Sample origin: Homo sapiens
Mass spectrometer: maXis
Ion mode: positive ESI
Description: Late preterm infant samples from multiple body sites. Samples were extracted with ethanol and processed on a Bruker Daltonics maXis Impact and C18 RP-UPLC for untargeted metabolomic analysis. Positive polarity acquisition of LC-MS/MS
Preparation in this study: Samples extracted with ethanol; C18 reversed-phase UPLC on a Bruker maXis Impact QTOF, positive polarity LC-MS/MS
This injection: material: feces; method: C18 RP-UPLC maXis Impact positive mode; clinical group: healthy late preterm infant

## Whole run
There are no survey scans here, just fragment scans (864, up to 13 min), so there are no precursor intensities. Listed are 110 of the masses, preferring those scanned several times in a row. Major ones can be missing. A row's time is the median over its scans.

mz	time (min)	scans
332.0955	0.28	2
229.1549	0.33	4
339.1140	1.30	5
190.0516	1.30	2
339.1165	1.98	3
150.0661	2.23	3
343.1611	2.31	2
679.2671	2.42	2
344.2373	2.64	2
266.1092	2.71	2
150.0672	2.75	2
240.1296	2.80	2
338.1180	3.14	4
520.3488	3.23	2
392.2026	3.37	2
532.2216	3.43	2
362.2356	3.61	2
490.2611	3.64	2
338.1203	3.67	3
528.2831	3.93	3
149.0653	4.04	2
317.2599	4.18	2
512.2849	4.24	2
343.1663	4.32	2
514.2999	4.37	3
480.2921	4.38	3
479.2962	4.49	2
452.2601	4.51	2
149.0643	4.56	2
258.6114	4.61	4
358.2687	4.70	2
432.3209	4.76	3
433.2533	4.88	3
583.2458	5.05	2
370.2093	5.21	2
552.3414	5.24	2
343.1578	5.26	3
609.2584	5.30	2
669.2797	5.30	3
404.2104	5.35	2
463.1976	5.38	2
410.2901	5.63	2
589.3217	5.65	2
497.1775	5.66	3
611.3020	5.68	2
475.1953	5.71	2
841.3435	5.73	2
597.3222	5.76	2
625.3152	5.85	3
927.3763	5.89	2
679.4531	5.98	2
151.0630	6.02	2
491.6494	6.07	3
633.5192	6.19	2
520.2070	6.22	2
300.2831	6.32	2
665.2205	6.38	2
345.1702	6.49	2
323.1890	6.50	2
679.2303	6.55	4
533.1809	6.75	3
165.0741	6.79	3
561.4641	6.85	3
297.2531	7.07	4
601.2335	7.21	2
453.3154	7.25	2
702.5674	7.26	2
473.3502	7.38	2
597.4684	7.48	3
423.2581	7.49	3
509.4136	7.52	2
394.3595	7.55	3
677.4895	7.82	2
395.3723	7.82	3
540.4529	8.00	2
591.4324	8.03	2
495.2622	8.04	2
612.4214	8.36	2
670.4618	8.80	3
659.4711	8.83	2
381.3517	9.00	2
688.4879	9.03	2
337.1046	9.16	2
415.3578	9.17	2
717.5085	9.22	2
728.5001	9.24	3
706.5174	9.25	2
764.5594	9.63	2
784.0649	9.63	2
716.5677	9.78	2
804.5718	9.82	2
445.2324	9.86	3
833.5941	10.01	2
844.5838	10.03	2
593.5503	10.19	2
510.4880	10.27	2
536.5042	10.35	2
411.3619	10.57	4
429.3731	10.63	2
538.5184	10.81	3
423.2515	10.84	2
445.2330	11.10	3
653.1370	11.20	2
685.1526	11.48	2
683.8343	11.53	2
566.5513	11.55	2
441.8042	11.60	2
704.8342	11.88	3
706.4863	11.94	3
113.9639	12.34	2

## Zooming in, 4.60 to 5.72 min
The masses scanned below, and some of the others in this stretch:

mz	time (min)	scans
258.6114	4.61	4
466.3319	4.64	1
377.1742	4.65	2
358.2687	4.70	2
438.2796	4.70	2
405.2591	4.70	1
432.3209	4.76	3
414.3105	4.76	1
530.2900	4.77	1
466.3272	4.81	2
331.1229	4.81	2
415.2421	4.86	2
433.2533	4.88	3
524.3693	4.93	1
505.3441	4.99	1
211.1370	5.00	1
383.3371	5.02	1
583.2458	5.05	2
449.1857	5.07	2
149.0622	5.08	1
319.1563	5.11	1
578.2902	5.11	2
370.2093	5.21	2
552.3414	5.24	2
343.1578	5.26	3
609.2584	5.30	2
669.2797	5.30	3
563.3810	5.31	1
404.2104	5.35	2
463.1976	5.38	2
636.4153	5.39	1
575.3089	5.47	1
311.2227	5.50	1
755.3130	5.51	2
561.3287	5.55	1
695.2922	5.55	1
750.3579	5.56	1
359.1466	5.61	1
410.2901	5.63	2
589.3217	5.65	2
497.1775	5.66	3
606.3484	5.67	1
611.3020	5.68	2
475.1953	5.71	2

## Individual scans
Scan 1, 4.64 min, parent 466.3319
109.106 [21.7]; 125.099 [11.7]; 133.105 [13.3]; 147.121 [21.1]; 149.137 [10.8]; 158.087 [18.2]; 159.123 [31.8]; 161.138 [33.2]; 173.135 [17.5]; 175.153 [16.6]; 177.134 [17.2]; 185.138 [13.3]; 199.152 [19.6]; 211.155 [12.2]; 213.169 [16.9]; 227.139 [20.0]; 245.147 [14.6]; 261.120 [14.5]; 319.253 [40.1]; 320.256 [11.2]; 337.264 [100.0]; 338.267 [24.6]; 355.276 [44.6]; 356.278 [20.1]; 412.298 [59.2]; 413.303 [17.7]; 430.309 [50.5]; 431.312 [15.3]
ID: Mass differences fit 2 H2O to 430.309, 3 H2O to 412.298.

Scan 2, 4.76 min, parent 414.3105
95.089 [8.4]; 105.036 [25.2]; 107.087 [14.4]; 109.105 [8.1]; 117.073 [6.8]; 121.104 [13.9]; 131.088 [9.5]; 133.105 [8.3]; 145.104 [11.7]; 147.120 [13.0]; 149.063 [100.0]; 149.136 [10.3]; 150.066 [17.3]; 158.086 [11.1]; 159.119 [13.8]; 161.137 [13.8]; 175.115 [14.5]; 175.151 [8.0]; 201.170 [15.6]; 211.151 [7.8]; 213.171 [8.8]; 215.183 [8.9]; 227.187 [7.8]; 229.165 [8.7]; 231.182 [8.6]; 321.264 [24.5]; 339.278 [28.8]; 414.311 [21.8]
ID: Mass differences fit C2H5NO2 to 339.278. Low-mass fragments fit 107.087 C8H11+.

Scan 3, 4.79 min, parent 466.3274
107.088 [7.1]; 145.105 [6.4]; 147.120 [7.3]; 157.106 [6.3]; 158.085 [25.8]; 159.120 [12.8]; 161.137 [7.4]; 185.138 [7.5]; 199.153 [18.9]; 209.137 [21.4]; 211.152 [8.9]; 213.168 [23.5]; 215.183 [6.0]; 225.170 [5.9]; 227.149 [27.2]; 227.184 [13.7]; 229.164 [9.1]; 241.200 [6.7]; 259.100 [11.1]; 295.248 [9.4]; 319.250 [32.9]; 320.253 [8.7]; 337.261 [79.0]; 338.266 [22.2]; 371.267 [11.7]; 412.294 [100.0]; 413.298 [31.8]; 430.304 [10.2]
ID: Mass differences fit 2 H2O to 430.304, 3 H2O to 412.294.

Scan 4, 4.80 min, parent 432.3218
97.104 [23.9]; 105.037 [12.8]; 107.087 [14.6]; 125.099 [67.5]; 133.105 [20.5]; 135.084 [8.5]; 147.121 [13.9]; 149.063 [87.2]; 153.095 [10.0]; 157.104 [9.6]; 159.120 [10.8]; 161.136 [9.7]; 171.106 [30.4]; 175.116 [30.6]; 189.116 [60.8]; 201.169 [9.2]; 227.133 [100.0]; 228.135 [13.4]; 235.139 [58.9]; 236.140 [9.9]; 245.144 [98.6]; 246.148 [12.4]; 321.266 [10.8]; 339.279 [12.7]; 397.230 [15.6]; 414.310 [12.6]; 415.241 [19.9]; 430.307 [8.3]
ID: Mass differences fit H2O to 414.310. Low-mass fragments fit 107.087 C8H11+.

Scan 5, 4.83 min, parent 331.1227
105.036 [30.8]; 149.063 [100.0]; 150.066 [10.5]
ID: Ranked ion formulas (unconfirmed): C16H19N4O2S+ 0.52. If right, neutral C16H18N4O2S, [M+H]+.

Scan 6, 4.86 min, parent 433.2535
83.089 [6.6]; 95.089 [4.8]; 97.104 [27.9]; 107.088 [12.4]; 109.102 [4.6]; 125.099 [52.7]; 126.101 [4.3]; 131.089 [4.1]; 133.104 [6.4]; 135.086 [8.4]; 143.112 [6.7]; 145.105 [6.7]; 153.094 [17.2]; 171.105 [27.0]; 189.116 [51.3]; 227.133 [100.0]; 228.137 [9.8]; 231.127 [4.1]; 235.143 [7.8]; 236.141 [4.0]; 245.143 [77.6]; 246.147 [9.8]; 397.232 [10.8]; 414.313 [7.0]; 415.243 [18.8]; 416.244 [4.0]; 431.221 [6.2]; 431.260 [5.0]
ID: Mass differences fit H2O to 415.243, 2 H2O to 397.232.

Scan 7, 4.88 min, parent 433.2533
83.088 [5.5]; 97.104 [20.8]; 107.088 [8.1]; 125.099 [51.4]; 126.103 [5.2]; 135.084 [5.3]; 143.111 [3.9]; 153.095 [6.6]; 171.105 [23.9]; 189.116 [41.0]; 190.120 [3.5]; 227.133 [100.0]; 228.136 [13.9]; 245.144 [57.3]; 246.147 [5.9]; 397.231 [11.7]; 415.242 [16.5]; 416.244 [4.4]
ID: Mass differences fit H2O to 415.242, 2 H2O to 397.231.

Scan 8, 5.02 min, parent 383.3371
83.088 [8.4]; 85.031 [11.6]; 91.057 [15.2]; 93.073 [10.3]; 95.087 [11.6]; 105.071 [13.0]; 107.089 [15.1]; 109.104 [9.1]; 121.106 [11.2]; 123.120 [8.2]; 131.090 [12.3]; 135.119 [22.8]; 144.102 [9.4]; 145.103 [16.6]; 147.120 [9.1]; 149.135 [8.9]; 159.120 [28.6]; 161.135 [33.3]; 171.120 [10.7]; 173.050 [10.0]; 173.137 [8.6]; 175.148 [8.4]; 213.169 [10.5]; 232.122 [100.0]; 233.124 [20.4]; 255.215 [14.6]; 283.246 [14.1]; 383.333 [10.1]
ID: Low-mass fragments fit 135.119 C10H15+, 95.087 C7H11+.

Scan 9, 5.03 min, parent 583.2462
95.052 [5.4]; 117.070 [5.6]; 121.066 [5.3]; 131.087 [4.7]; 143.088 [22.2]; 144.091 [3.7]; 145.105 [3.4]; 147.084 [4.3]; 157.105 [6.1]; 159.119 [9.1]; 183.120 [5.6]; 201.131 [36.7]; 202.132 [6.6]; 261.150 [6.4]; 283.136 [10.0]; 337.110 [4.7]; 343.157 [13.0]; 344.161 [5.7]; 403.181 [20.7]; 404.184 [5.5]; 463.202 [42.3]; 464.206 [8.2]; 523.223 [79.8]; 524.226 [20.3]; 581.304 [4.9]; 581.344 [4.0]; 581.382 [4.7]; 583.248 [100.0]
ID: Mass differences fit C2H4O2 to 523.223, C6H12O6 to 403.181. Ranked ion formulas (unconfirmed): C26H39N4O9S+ 0.22.

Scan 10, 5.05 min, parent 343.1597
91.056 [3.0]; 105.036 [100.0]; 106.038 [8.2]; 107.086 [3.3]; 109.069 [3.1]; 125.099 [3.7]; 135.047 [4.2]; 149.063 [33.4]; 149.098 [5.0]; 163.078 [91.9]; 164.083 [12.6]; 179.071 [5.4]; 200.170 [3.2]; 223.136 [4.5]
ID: Best ion formula, uncertain: C20H24ClN2O+. A better scan would help confirm this. Much of the strong signal is not assigned to this ion.

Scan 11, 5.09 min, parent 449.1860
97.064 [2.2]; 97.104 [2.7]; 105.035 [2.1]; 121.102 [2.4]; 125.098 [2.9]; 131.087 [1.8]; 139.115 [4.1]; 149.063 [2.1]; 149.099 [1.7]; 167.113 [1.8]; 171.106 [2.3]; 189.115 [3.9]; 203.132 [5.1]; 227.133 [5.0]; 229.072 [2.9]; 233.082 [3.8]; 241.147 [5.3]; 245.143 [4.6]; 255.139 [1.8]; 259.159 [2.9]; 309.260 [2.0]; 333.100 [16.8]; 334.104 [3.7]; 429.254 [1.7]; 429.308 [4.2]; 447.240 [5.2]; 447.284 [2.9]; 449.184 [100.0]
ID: Low-mass fragments fit 125.098 C8H13O+, 121.102 C9H13+.

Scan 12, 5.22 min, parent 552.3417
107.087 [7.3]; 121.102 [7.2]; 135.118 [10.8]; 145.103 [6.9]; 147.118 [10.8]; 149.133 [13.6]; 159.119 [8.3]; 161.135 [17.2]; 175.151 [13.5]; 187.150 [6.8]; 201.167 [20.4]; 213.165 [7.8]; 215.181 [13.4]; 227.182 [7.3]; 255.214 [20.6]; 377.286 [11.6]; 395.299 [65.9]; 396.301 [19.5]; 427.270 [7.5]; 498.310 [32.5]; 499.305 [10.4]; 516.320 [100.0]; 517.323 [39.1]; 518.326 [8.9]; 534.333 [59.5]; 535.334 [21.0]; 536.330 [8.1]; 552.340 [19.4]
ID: Best ion formula, uncertain: C30H50NO6S+. Confidence 0.87. Class: Steroids and steroid derivatives.
Fragment ions:
  552.340: C30H50NO6S+ precursor
  516.320: C30H46NO4S+
  499.305: C27H47O6S+
  427.270: C27H39O2S+
  255.214: C16H31S+
  213.165: C16H21+
  201.167: C12H25S+
  175.151: C10H23S+
  161.135: C9H21S+
  159.119: C9H19S+
  149.133: C11H17+
  145.103: C11H13+
  135.118: C10H15+
  121.102: C9H13+
  107.087: C8H11+

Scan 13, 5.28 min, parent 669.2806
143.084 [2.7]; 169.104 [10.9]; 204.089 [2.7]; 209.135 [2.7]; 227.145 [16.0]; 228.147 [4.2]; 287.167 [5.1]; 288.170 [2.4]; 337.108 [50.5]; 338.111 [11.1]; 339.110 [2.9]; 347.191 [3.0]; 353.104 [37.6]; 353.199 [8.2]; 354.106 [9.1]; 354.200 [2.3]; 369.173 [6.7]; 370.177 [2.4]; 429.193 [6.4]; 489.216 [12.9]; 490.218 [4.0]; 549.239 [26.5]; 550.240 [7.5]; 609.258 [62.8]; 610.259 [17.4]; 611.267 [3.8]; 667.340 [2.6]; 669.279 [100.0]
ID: Best ion formula, uncertain: C30H46NaO15+. Confidence 0.69.
Fragment ions:
  669.279: C30H46NaO15+ precursor
  549.239: C28H37O11+
  489.216: C19H37O14+
  369.173: C15H29O10+
  353.199: C19H29O6+
  287.167: C18H23O3+
  227.145: C16H19O+
  209.135: C16H17+

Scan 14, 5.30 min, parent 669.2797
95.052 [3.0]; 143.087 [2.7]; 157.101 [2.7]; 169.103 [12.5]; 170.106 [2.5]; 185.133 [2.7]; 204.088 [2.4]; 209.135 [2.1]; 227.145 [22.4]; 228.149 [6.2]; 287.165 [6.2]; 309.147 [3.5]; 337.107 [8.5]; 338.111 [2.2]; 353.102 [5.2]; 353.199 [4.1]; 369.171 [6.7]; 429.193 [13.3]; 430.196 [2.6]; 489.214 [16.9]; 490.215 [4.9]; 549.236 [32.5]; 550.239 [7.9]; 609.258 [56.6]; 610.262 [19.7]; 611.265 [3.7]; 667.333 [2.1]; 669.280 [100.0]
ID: Best ion formula, uncertain: C30H46NaO15+. Confidence 0.69.
Fragment ions:
  669.280: C30H46NaO15+ precursor
  489.214: C24H34NaO9+
  369.171: C20H26NaO5+
  353.199: C19H29O6+
  227.145: C16H19O+
  185.133: C14H17+
  169.103: C13H13+
  157.101: C12H13+
  143.087: C11H11+

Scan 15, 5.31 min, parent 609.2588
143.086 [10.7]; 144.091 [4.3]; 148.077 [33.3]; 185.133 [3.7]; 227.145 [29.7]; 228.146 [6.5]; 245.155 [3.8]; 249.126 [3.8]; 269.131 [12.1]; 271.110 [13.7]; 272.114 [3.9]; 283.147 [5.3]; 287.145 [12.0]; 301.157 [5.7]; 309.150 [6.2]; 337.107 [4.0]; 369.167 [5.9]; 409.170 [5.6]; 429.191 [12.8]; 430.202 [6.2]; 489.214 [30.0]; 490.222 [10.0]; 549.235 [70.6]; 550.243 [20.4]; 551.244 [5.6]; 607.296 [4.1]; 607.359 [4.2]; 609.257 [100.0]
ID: Ion C28H42NaO13+, likely [M+Na]+ of C28H42O13; structure open. A better scan would help confirm this. Confidence 0.87.
Fragment ions:
  609.257: C28H42NaO13+ precursor
  429.191: C22H30NaO7+
  369.167: C20H26NaO5+
  337.107: C11H22NaO10+
  245.155: C16H21O2+
  227.145: C16H19O+
  185.133: C14H17+
  143.086: C11H11+

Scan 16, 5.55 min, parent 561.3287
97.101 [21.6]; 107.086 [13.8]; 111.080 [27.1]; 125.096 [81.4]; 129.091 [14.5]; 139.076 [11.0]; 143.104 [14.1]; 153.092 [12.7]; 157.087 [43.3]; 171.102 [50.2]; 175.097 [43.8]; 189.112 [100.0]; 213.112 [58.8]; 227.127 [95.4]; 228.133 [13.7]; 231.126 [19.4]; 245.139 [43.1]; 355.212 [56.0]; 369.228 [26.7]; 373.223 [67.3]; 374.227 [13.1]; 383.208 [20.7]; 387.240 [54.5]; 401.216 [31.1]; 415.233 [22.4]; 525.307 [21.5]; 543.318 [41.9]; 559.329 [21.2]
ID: Best ion formula, uncertain: C28H49O11+.
Fragment ions:
  543.318: C28H47O10+
  525.307: C28H45O9+
  415.233: C21H35O8+
  401.216: C20H33O8+
  387.240: C20H35O7+
  383.208: C20H31O7+
  373.223: C19H33O7+
  369.228: C20H33O6+
  355.212: C19H31O6+
  245.139: C12H21O5+
  231.126: C11H19O5+
  227.127: C12H19O4+
  213.112: C11H17O4+
  189.112: C9H17O4+
  175.097: C8H15O4+
  171.102: C9H15O3+
  157.087: C8H13O3+
  153.092: C9H13O2+
  139.076: C8H11O2+
  129.091: C7H13O2+
  125.096: C8H13O+
  111.080: C7H11O+
  107.086: C8H11+
  97.101: C7H13+

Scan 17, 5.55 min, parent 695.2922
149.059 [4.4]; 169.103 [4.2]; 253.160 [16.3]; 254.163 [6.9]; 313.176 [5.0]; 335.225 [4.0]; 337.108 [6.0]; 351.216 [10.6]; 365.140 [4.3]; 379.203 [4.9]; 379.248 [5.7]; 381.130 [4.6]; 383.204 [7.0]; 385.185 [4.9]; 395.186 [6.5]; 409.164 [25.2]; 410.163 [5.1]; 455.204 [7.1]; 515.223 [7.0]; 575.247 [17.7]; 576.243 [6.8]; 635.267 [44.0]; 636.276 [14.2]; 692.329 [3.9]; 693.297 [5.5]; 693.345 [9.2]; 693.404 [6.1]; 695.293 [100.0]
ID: Ion C32H48NaO15+, likely [M+Na]+ of C32H48O15; structure open. A better scan would help confirm this. Confidence 0.73.
Fragment ions:
  695.293: C32H48NaO15+ precursor
  635.267: C30H44NaO13+
  515.223: C26H36NaO9+
  455.204: C24H32NaO7+
  335.225: C20H31O4+
  313.176: C18H26NaO3+
  253.160: C18H21O+

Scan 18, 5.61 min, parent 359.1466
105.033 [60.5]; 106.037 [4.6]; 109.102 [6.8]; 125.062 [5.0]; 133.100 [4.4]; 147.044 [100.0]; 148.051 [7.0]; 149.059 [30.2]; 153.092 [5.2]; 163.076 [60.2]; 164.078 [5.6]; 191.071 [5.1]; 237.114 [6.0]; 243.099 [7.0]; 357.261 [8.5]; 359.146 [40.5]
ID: Low-mass fragments fit 125.062 C7H9O2+, 109.102 C8H13+. Ranked ion formulas (unconfirmed): C20H23O6+ 0.18; C15H23N2O8+ 0.08.

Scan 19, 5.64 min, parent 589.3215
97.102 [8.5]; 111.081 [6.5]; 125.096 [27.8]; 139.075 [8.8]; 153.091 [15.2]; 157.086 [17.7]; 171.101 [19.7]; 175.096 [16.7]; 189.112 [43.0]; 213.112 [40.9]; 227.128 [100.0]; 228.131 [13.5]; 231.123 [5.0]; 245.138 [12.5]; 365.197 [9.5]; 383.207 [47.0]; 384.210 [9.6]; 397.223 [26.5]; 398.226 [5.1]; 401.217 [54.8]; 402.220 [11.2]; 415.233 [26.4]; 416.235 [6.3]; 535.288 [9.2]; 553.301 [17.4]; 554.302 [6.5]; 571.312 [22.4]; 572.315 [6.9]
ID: Best ion formula, uncertain: C29H49O12+.
Fragment ions:
  571.312: C29H47O11+
  553.301: C29H45O10+
  535.288: C29H43O9+
  415.233: C21H35O8+
  401.217: C20H33O8+
  397.223: C21H33O7+
  383.207: C20H31O7+
  365.197: C20H29O6+
  245.138: C12H21O5+
  231.123: C11H19O5+
  227.128: C12H19O4+
  213.112: C11H17O4+
  189.112: C9H17O4+
  175.096: C8H15O4+
  171.101: C9H15O3+
  157.086: C8H13O3+
  153.091: C9H13O2+
  139.075: C8H11O2+
  125.096: C8H13O+
  111.081: C7H11O+
  97.102: C7H13+

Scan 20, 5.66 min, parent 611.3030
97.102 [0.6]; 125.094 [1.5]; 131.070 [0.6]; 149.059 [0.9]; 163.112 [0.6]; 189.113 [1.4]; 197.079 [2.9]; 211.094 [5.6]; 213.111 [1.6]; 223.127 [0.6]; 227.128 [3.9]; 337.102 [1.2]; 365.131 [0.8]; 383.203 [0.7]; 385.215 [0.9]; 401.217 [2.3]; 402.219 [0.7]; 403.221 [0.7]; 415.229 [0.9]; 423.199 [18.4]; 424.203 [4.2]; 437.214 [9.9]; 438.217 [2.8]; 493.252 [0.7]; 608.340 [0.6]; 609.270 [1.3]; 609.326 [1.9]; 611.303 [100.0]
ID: Best ion formula, uncertain: C29H48NaO12+.
Fragment ions:
  611.303: C29H48NaO12+ precursor
  211.094: C9H16NaO4+
  189.113: C9H17O4+

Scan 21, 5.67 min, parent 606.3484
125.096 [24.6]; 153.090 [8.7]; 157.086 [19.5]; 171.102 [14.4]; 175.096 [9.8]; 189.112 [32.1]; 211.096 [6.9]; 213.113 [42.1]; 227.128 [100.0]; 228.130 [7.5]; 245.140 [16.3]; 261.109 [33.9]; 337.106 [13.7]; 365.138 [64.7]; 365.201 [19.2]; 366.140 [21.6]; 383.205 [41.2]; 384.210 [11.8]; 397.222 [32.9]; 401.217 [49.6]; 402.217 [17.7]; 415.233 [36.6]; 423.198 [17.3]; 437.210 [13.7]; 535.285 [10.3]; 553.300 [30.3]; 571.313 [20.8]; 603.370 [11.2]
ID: Best ion formula, uncertain: C29H52NO12+. Confidence 0.78.
Fragment ions:
  571.313: C29H47O11+
  553.300: C29H45O10+
  535.285: C29H43O9+
  415.233: C21H35O8+
  401.217: C20H33O8+
  397.222: C21H33O7+
  383.205: C20H31O7+
  245.140: C12H21O5+
  227.128: C12H19O4+
  213.113: C11H17O4+
  211.096: C11H15O4+
  189.112: C9H17O4+
  175.096: C8H15O4+
  171.102: C9H15O3+
  157.086: C8H13O3+
  153.090: C9H13O2+
  125.096: C8H13O+

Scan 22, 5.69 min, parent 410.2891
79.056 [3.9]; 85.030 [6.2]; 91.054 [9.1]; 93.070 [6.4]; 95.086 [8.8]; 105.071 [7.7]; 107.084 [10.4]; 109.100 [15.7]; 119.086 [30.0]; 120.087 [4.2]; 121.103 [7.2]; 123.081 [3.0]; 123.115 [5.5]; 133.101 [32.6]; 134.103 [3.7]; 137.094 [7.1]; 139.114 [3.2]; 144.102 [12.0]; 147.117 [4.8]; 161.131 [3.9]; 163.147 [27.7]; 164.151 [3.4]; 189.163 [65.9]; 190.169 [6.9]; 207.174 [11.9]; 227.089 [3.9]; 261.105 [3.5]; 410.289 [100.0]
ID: Ion C23H40NO5+, likely [M+H]+ of C23H39NO5; structure open. Confidence 0.82.
Fragment ions:
  410.289: C23H40NO5+ precursor
  207.174: C14H23O+
  189.163: C14H21+
  163.147: C12H19+
  161.131: C12H17+
  147.117: C11H15+
  144.102: C7H14NO2+
  133.101: C10H13+
  123.081: C8H11O+
  121.103: C9H13+
  119.086: C9H11+
  109.100: C8H13+
  107.084: C8H11+
  105.071: C8H9+
  95.086: C7H11+
  93.070: C7H9+
  91.054: C7H7+
  85.030: C4H5O2+
  79.056: C6H7+

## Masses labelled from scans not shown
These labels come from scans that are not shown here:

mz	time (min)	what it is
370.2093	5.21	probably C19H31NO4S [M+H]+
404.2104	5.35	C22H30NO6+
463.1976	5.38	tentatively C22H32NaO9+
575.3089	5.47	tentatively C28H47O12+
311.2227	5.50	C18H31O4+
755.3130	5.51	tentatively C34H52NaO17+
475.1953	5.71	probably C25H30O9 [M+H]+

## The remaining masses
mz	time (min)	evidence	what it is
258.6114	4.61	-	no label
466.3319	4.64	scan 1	no label
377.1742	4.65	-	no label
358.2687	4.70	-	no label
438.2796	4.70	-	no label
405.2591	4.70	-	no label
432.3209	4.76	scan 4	no label
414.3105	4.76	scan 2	no label
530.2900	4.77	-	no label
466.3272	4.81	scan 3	no label
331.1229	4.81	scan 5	no label
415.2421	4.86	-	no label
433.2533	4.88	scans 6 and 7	no label
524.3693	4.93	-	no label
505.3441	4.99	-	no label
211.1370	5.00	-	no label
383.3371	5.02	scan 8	no label
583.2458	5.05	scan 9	no label
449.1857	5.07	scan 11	no label
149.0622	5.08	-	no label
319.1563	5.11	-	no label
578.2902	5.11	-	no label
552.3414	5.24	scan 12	tentatively C30H50NO6S+
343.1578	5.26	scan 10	tentatively C20H24ClN2O+ (the spectrum may be mixed)
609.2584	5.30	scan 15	probably C28H42O13 [M+Na]+
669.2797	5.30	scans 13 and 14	tentatively C30H46NaO15+
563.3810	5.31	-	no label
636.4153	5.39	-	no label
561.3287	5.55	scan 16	tentatively C28H49O11+
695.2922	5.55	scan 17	probably C32H48O15 [M+Na]+
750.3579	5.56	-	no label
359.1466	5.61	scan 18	no label
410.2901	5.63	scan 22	probably C23H39NO5 [M+H]+
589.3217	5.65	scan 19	tentatively C29H49O12+
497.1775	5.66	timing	probably [M+Na]+ of the molecule that gives 475.1953 (C25H30O9)
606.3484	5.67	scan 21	tentatively C29H52NO12+
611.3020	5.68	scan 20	tentatively C29H48NaO12+

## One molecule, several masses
- At 5.71 min, 2 masses probably come from one molecule, C25H30O9: 475.1953 [M+H]+ and 497.1775 [M+Na]+.